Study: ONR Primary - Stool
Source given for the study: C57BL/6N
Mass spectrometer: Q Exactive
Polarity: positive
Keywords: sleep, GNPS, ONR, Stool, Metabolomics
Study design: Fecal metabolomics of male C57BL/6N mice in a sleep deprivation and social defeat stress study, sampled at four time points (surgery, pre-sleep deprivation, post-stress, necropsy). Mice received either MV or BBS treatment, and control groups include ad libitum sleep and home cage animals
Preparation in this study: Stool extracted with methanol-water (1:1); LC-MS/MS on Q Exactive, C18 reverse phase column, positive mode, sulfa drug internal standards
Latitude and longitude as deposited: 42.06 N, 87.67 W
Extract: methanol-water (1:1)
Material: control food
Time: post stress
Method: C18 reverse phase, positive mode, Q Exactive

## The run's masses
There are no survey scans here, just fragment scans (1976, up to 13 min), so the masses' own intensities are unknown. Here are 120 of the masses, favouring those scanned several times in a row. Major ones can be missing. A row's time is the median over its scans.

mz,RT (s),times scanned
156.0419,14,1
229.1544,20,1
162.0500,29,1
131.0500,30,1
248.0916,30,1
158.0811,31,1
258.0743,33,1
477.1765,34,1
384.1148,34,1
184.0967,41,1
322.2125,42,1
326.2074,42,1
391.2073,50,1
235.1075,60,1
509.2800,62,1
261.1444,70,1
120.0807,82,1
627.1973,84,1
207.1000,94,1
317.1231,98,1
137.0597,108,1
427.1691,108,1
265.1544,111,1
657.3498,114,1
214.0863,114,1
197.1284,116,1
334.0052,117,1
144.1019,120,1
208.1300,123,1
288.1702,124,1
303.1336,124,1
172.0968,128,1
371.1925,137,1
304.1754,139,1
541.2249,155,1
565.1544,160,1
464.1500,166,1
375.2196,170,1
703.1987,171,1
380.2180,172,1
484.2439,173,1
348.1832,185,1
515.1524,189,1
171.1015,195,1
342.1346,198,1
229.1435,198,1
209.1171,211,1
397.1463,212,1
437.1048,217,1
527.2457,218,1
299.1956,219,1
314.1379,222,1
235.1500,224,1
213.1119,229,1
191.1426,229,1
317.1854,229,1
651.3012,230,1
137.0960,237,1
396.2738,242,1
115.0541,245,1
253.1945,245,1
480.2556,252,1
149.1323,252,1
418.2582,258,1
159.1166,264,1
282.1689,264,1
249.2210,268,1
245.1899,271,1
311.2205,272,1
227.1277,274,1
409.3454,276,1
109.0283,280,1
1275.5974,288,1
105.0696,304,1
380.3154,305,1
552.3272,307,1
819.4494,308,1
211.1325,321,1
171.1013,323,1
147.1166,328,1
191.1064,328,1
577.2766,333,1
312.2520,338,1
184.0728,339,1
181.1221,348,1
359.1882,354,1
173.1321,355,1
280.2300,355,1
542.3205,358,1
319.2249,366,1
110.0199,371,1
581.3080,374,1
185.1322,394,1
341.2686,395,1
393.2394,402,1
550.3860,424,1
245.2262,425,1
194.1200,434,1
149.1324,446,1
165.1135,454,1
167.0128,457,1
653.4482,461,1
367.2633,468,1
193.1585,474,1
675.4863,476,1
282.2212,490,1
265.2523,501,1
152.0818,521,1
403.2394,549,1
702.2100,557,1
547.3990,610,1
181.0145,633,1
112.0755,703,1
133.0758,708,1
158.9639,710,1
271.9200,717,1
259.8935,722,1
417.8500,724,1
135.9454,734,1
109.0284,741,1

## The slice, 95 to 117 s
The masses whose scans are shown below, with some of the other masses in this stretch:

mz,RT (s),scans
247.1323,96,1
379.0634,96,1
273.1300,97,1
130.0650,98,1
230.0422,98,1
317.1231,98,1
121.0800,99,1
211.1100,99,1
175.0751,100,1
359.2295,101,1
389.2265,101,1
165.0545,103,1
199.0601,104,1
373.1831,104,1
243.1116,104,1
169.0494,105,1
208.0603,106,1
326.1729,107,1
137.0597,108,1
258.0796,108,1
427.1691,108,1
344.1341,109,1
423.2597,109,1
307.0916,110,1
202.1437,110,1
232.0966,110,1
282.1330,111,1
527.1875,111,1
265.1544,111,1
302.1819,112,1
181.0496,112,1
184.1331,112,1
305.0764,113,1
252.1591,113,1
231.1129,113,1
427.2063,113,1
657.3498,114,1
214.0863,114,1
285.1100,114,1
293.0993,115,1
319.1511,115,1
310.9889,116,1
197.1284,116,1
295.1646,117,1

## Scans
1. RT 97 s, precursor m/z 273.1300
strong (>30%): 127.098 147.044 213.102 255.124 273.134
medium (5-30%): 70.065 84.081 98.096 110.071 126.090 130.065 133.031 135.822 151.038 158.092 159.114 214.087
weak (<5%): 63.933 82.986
Fragments with one fitting formula: 158.092 C6H12N3O2+, 130.065 C9H8N+, 127.098 C5H11N4+, 110.071 C5H8N3+, 70.065 C4H8N+. Commonly read as 110.071 (histidine immonium), though other structures fit. Formula: undetermined. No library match.

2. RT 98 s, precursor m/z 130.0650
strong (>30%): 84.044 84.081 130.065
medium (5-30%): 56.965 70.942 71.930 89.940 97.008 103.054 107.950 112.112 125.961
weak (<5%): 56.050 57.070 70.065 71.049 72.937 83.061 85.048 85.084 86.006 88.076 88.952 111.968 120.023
Tentative composition C9H8N+. Possibly formed in the source. Some main peaks are unassigned, so the spectrum may be mixed.

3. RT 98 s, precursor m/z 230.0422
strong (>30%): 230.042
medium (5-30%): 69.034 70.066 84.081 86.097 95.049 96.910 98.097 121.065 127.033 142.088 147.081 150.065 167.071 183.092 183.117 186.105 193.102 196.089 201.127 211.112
Tentative composition C10H9NNaO4+. This ion alone may not settle the call.

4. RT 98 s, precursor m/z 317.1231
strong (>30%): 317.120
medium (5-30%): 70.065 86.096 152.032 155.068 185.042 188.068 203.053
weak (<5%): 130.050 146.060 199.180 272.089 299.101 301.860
Fragments with one fitting formula: 130.050 C5H8NO3+, 86.096 C5H12N+, 70.065 C4H8N+. Commonly read as 86.096 (leucine or isoleucine immonium), 70.065 (proline immonium), though other structures fit. Formula: undetermined. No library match.

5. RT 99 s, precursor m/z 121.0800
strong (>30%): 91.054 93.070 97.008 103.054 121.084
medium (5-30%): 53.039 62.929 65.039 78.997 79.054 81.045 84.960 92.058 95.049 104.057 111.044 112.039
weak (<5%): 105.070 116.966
Formula: undetermined. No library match.

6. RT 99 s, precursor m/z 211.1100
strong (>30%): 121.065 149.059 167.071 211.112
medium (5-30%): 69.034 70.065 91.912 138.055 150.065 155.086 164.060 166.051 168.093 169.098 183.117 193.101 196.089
Fragments with one fitting formula: 167.071 C9H11O3+, 155.086 C12H11+, 121.065 C8H9O+, 70.065 C4H8N+, 69.034 C4H5O+. Commonly read as 70.065 (proline immonium), though other structures fit. Formula: undetermined. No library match.

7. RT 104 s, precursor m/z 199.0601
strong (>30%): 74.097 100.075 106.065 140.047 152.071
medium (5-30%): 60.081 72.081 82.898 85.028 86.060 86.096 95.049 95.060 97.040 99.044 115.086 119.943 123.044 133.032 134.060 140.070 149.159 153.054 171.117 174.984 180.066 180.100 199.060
Fragments with one fitting formula: 123.044 C7H7O2+, 106.065 C7H8N+, 99.044 C5H7O2+, 97.040 C4H5N2O+, 95.060 C5H7N2+, 95.049 C6H7O+, 85.028 C4H5O2+. Formula: undetermined. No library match.

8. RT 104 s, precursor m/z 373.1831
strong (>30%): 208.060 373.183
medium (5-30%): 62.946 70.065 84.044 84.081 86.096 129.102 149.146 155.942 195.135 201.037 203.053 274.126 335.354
Fragments with one fitting formula: 86.096 C5H12N+, 84.081 C5H10N+, 84.044 C4H6NO+, 70.065 C4H8N+. Commonly read as 86.096 (leucine or isoleucine immonium), 84.081 (lysine or pipecolate immonium), 84.044 (glutamate or glutamine fragment), though other structures fit. Formula: undetermined. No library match.

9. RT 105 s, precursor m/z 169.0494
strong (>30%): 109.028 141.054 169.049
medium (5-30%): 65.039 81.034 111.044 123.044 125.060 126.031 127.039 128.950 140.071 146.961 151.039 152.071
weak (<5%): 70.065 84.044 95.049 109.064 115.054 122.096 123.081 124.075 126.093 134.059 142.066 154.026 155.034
Ion C8H9O4+, likely [M+H]+ of C8H8O4; structure open. (p = 0.81).
Annotated peaks: 169.049: precursor | 151.039: C8H7O3+ (loss of H2O) | 141.054: C7H9O3+ (loss of CO) | 127.039: C6H7O3+ (loss of C2H2O) | 126.031: C6H6O3+• | 125.060: C7H9O2+ (loss of CO2) | 123.044: C7H7O2+ (loss of CH2O2) | 111.044: C6H7O2+ (loss of C2H2O2) | 109.028: C6H5O2+ (loss of C2H4O2) | 81.034: C5H5O+ (loss of C3H4O3) | 65.039: C5H5+

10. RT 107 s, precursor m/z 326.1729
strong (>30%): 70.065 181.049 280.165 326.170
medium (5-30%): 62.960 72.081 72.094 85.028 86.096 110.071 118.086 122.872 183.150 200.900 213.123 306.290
Tentative composition C15H24N3O5+. (p = 0.73).
Annotated peaks: 326.170: precursor | 280.165: C14H22N3O3+ (loss of CH2O2) | 213.123: C10H17N2O3+ | 183.150: C10H19N2O+ | 181.049: C9H9O4+ | 118.086: C5H12NO2+ | 110.071: C5H8N3+ | 86.096: C5H12N+ | 85.028: C4H5O2+ | 72.081: C4H10N+ | 70.065: C4H8N+

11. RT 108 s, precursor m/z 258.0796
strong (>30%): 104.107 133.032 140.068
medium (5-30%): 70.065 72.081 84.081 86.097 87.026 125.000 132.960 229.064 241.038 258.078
Fragments with one fitting formula: 104.107 C5H14NO+, 86.097 C5H12N+, 84.081 C5H10N+, 72.081 C4H10N+, 70.065 C4H8N+. Commonly read as 104.107 (choline), though other structures fit. Formula: undetermined. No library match.

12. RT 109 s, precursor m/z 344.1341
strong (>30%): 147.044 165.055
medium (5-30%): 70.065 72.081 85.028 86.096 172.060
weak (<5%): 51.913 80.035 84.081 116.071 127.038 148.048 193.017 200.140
The ion is C15H22NO8+. (p = 0.99).
Annotated peaks: 172.060: C7H10NO4+ | 165.055: C9H9O3+ | 147.044: C9H7O2+ | 127.038: C6H7O3+ | 85.028: C4H5O2+

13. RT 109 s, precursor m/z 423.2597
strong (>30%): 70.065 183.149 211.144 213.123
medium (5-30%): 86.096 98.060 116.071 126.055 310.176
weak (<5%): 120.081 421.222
Ion C21H35N4O5+, likely [M+H]+ of C21H34N4O5; structure open. (p = 0.99). Class: Polypeptides.
Annotated peaks: 310.176: C15H24N3O4+ | 213.123: C10H17N2O3+ | 211.144: C11H19N2O2+ | 183.149: C10H19N2O+ | 126.055: C6H8NO2+ | 120.081: C8H10N+ | 116.071: C5H10NO2+ | 98.060: C5H8NO+ | 86.096: C5H12N+ | 70.065: C4H8N+
Possible structures for C21H34N4O5 [M+H]+ (probability): CC(C)CC(N)C(=O)N1CCCC1C(=O)N1CCCC1C(=O)N1CCCC1C(=O)O (in silico), p=12% | CCC(C)C(N)C(=O)N1CCCC1C(=O)N1CCCC1C(=O)N1CCCC1C(=O)O (in silico), p=9% | something else, p=79%

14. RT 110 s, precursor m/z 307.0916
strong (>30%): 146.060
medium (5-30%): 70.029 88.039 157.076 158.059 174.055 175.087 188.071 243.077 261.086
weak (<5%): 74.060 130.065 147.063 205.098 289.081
Ion C14H15N2O6+, likely [M+H]+ of C14H14N2O6; structure open. (p = 0.98). Class: Carboxylic acids and derivatives.
Annotated peaks: 261.086: C13H13N2O4+ (loss of CH2O2) | 243.077: C13H11N2O3+ (loss of CH2O2 + H2O) | 188.071: C11H10NO2+ | 175.087: C10H11N2O+ | 174.055: C10H8NO2+ | 158.059: C10H8NO+ | 157.076: C10H9N2+ | 146.060: C9H8NO+ | 88.039: C3H6NO2+ | 70.029: C3H4NO+
Possible structures for C14H14N2O6 [M+H]+ (probability): 2-oxindole-3-acetyl-aspartic acid, O=C(O)CC(NC(=O)CC1C(=O)Nc2ccccc21)C(=O)O, p=15% | O=C(O)CC(NC(=O)Cc1c[nH]c2ccc(O)cc12)C(=O)O (in silico), p=3% | something else, p=82%

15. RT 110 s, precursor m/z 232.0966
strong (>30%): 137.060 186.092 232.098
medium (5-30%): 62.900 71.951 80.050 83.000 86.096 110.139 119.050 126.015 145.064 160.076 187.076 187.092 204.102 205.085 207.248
The ion is C13H14NO3+. (p = 0.97).
Annotated peaks: 232.098: precursor | 205.085: C12H13O3+ (loss of HCN) | 204.102: C12H14NO2+ (loss of CO) | 187.076: C12H11O2+ (loss of CH3NO) | 186.092: C12H12NO+ (loss of CH2O2) | 160.076: C10H10NO+ (loss of C3H4O2) | 145.064: C10H9O+ (loss of C3H5NO2) | 137.060: C8H9O2+ (loss of C5H5NO) | 119.050: C8H7O+ | 80.050: C5H6N+

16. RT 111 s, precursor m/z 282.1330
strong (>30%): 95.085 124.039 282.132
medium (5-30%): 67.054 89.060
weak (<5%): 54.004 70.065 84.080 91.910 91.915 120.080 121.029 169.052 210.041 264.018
Ion C14H20NO5+, likely [M+H]+ of C14H19NO5; structure open. (p = 0.83).
Annotated peaks: 282.132: precursor | 124.039: C6H6NO2+ | 120.080: C8H10N+ | 95.085: C7H11+ | 89.060: C4H9O2+ | 67.054: C5H7+

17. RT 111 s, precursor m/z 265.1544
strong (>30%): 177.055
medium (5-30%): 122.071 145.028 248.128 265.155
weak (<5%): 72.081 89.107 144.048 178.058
Neutral formula C14H20N2O3 ([M+H]+); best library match Feruloylputrescine, SMILES COc1cc(C=CC(=O)NCCCCN)ccc1O. (Phenylpropanoids and polyketides / Cinnamic acids and derivatives).
Annotated peaks: 265.155: precursor | 248.128: C14H18NO3+ (loss of NH3) | 177.055: C10H9O3+ feruloyl acylium | 145.028: C9H5O2+ | 89.107: C4H13N2+ (*NCCCCN) | 72.081: C4H10N+ (*CCCCN)

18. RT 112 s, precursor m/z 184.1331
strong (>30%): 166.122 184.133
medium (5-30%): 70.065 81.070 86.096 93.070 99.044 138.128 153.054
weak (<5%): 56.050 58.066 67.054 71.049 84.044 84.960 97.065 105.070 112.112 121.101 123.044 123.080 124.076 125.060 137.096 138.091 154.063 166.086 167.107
The ion is C10H18NO2+. (p = 0.99).
Annotated peaks: 184.133: precursor | 167.107: C10H15O2+ (loss of NH3) | 166.122: C10H16NO+ (loss of H2O) | 138.128: C9H16N+ (loss of CH2O2) | 138.091: C8H12NO+ (loss of C2H6O) | 137.096: C9H13O+ (loss of CH5NO) | 125.060: C7H9O2+ (loss of C3H9N) | 124.076: C7H10NO+ (loss of C3H8O) | 123.080: C8H11O+ (loss of C2H7NO) | 121.101: C9H13+ (loss of CH5NO2) | 112.112: C7H14N+ (loss of C3H4O2) | 105.070: C8H9+ | 99.044: C5H7O2+ (loss of C5H11N) | 97.065: C6H9O+ (loss of C4H9NO) | 93.070: C7H9+ (loss of C3H9NO2) | 86.096: C5H12N+ (loss of C5H6O2) | 84.044: C4H6NO+ | 81.070: C6H9+ | 71.049: C4H7O+ | 70.065: C4H8N+ | 67.054: C5H7+ | 58.066: C3H8N+ | 56.050: C3H6N+

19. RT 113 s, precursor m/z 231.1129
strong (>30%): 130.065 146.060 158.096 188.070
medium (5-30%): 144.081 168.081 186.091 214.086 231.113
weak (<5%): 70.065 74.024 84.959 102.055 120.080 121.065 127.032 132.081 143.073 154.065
[M+H]+, C13H14N2O2, CC1NC(C(=O)O)Cc2c1[nH]c1ccccc21, Tetrahydroharman-3-carboxylic acid [level 2]. Compound class: Harmala alkaloids.
Annotated peaks: 231.113: precursor | 214.086: C13H12NO2+ (loss of NH3) | 188.070: C11H10NO2+ (loss of C2H5N) | 168.081: C12H10N+ (loss of CH5NO2) | 158.096: C11H12N+ (loss of C2H3NO2) | 154.065: C11H8N+ (loss of C2H7NO2) | 146.060: C9H8NO+ (loss of C4H7NO) | 144.081: C10H10N+ (loss of C3H5NO2) | 132.081: C9H10N+ (loss of C4H5NO2) | 130.065: C9H8N+ indolylmethyl (quinolinium) | 102.055: C4H8NO2+ | 74.024: C2H4NO2+

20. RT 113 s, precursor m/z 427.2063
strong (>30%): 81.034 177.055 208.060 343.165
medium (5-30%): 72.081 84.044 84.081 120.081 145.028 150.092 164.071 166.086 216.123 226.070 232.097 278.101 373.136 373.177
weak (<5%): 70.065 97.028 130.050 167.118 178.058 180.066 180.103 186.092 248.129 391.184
Ion C20H31N2O8+, likely [M+H]+ of C20H30N2O8; structure open. (p = 0.90).
Annotated peaks: 343.165: C19H23N2O4+ | 278.101: C14H16NO5+ | 248.129: C14H18NO3+ | 232.097: C13H14NO3+ | 226.070: C10H12NO5+ | 216.123: C10H18NO4+ | 208.060: C10H10NO4+ | 177.055: C10H9O3+ | 166.086: C9H12NO2+ | 164.071: C9H10NO2+ | 150.092: C9H12NO+ | 145.028: C9H5O2+ | 130.050: C5H8NO3+ | 120.081: C8H10N+ | 84.081: C5H10N+ | 84.044: C4H6NO+ | 81.034: C5H5O+ | 72.081: C4H10N+
Possible structures for C20H30N2O8 [M+H]+ (probability): COc1cc(C=CC(=O)NCCCCNCC(=O)C(O)C(O)C(O)CO)ccc1O (in silico), p=18% | something else, p=82%

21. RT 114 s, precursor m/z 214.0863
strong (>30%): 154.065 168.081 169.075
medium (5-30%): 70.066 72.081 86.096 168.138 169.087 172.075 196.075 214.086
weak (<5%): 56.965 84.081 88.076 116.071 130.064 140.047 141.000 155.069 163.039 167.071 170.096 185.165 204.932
Comes out with scan 19, and the two masses fit one molecule, C13H14N2O2, as [M+H]+ there and [M+H-NH3]+ here. So this ion is probably C13H12NO2+.
Annotated peaks: 214.086: precursor | 196.075: C13H10NO+ (loss of H2O) | 172.075: C11H10NO+ (loss of C2H2O) | 168.081: C12H10N+ (loss of CH2O2) | 154.065: C11H8N+ (loss of C2H4O2)

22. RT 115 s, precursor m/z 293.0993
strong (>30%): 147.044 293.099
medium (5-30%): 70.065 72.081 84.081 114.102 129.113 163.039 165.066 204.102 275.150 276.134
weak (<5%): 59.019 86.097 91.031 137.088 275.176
Fragments with one fitting formula: 129.113 C5H13N4+, 114.102 C5H12N3+, 86.097 C5H12N+, 84.081 C5H10N+, 72.081 C4H10N+, 70.065 C4H8N+. Commonly read as 70.065 (proline immonium), though other structures fit. Candidate ion formulas, none certain: C11H13N6O4+ 0.11. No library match.

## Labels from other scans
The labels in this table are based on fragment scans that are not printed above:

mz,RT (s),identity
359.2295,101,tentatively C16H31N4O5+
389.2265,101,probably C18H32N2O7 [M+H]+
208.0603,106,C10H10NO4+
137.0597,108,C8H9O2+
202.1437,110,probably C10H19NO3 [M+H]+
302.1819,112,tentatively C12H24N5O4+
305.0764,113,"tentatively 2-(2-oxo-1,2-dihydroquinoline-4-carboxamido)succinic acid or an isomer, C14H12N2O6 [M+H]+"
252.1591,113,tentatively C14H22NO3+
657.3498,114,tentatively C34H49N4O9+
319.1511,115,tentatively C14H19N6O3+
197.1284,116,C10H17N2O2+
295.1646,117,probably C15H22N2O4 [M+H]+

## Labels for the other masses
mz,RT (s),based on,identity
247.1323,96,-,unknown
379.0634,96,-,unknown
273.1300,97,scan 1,unknown
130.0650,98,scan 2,tentatively C9H8N+ (the spectrum may be mixed)
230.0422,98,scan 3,tentatively C10H9NNaO4+
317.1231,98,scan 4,unknown
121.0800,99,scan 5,unknown
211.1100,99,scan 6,unknown
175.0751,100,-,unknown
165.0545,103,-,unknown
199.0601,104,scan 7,unknown
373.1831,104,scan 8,unknown
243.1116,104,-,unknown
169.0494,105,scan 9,probably C8H8O4 [M+H]+
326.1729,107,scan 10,tentatively C15H24N3O5+
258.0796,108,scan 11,unknown
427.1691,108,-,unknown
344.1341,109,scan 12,C15H22NO8+
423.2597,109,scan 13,probably C21H34N4O5 [M+H]+
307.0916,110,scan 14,probably C14H14N2O6 [M+H]+
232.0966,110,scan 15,C13H14NO3+
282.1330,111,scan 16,probably C14H19NO5 [M+H]+
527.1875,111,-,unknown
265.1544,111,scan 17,"putatively Feruloylputrescine, C14H20N2O3 [M+H]+"
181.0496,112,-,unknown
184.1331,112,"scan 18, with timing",probably [M+H-H2O]+ of the molecule that gives 202.1437 (C10H19NO3)
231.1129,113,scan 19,"putatively Tetrahydroharman-3-carboxylic acid, C13H14N2O2 [M+H]+"
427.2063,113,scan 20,probably C20H30N2O8 [M+H]+
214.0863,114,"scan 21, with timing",probably [M+H-NH3]+ of the molecule that gives 231.1129 (putatively Tetrahydroharman-3-carboxylic acid)
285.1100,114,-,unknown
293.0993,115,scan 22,unknown
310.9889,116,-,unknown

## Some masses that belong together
- At 110 s, 2 masses probably come from one molecule, C10H19NO3: 202.1437 [M+H]+ and 184.1331 [M+H-H2O]+.
- At 113 s, 2 masses probably come from one molecule, putatively Tetrahydroharman-3-carboxylic acid (C13H14N2O2): 231.1129 [M+H]+ and 214.0863 [M+H-NH3]+.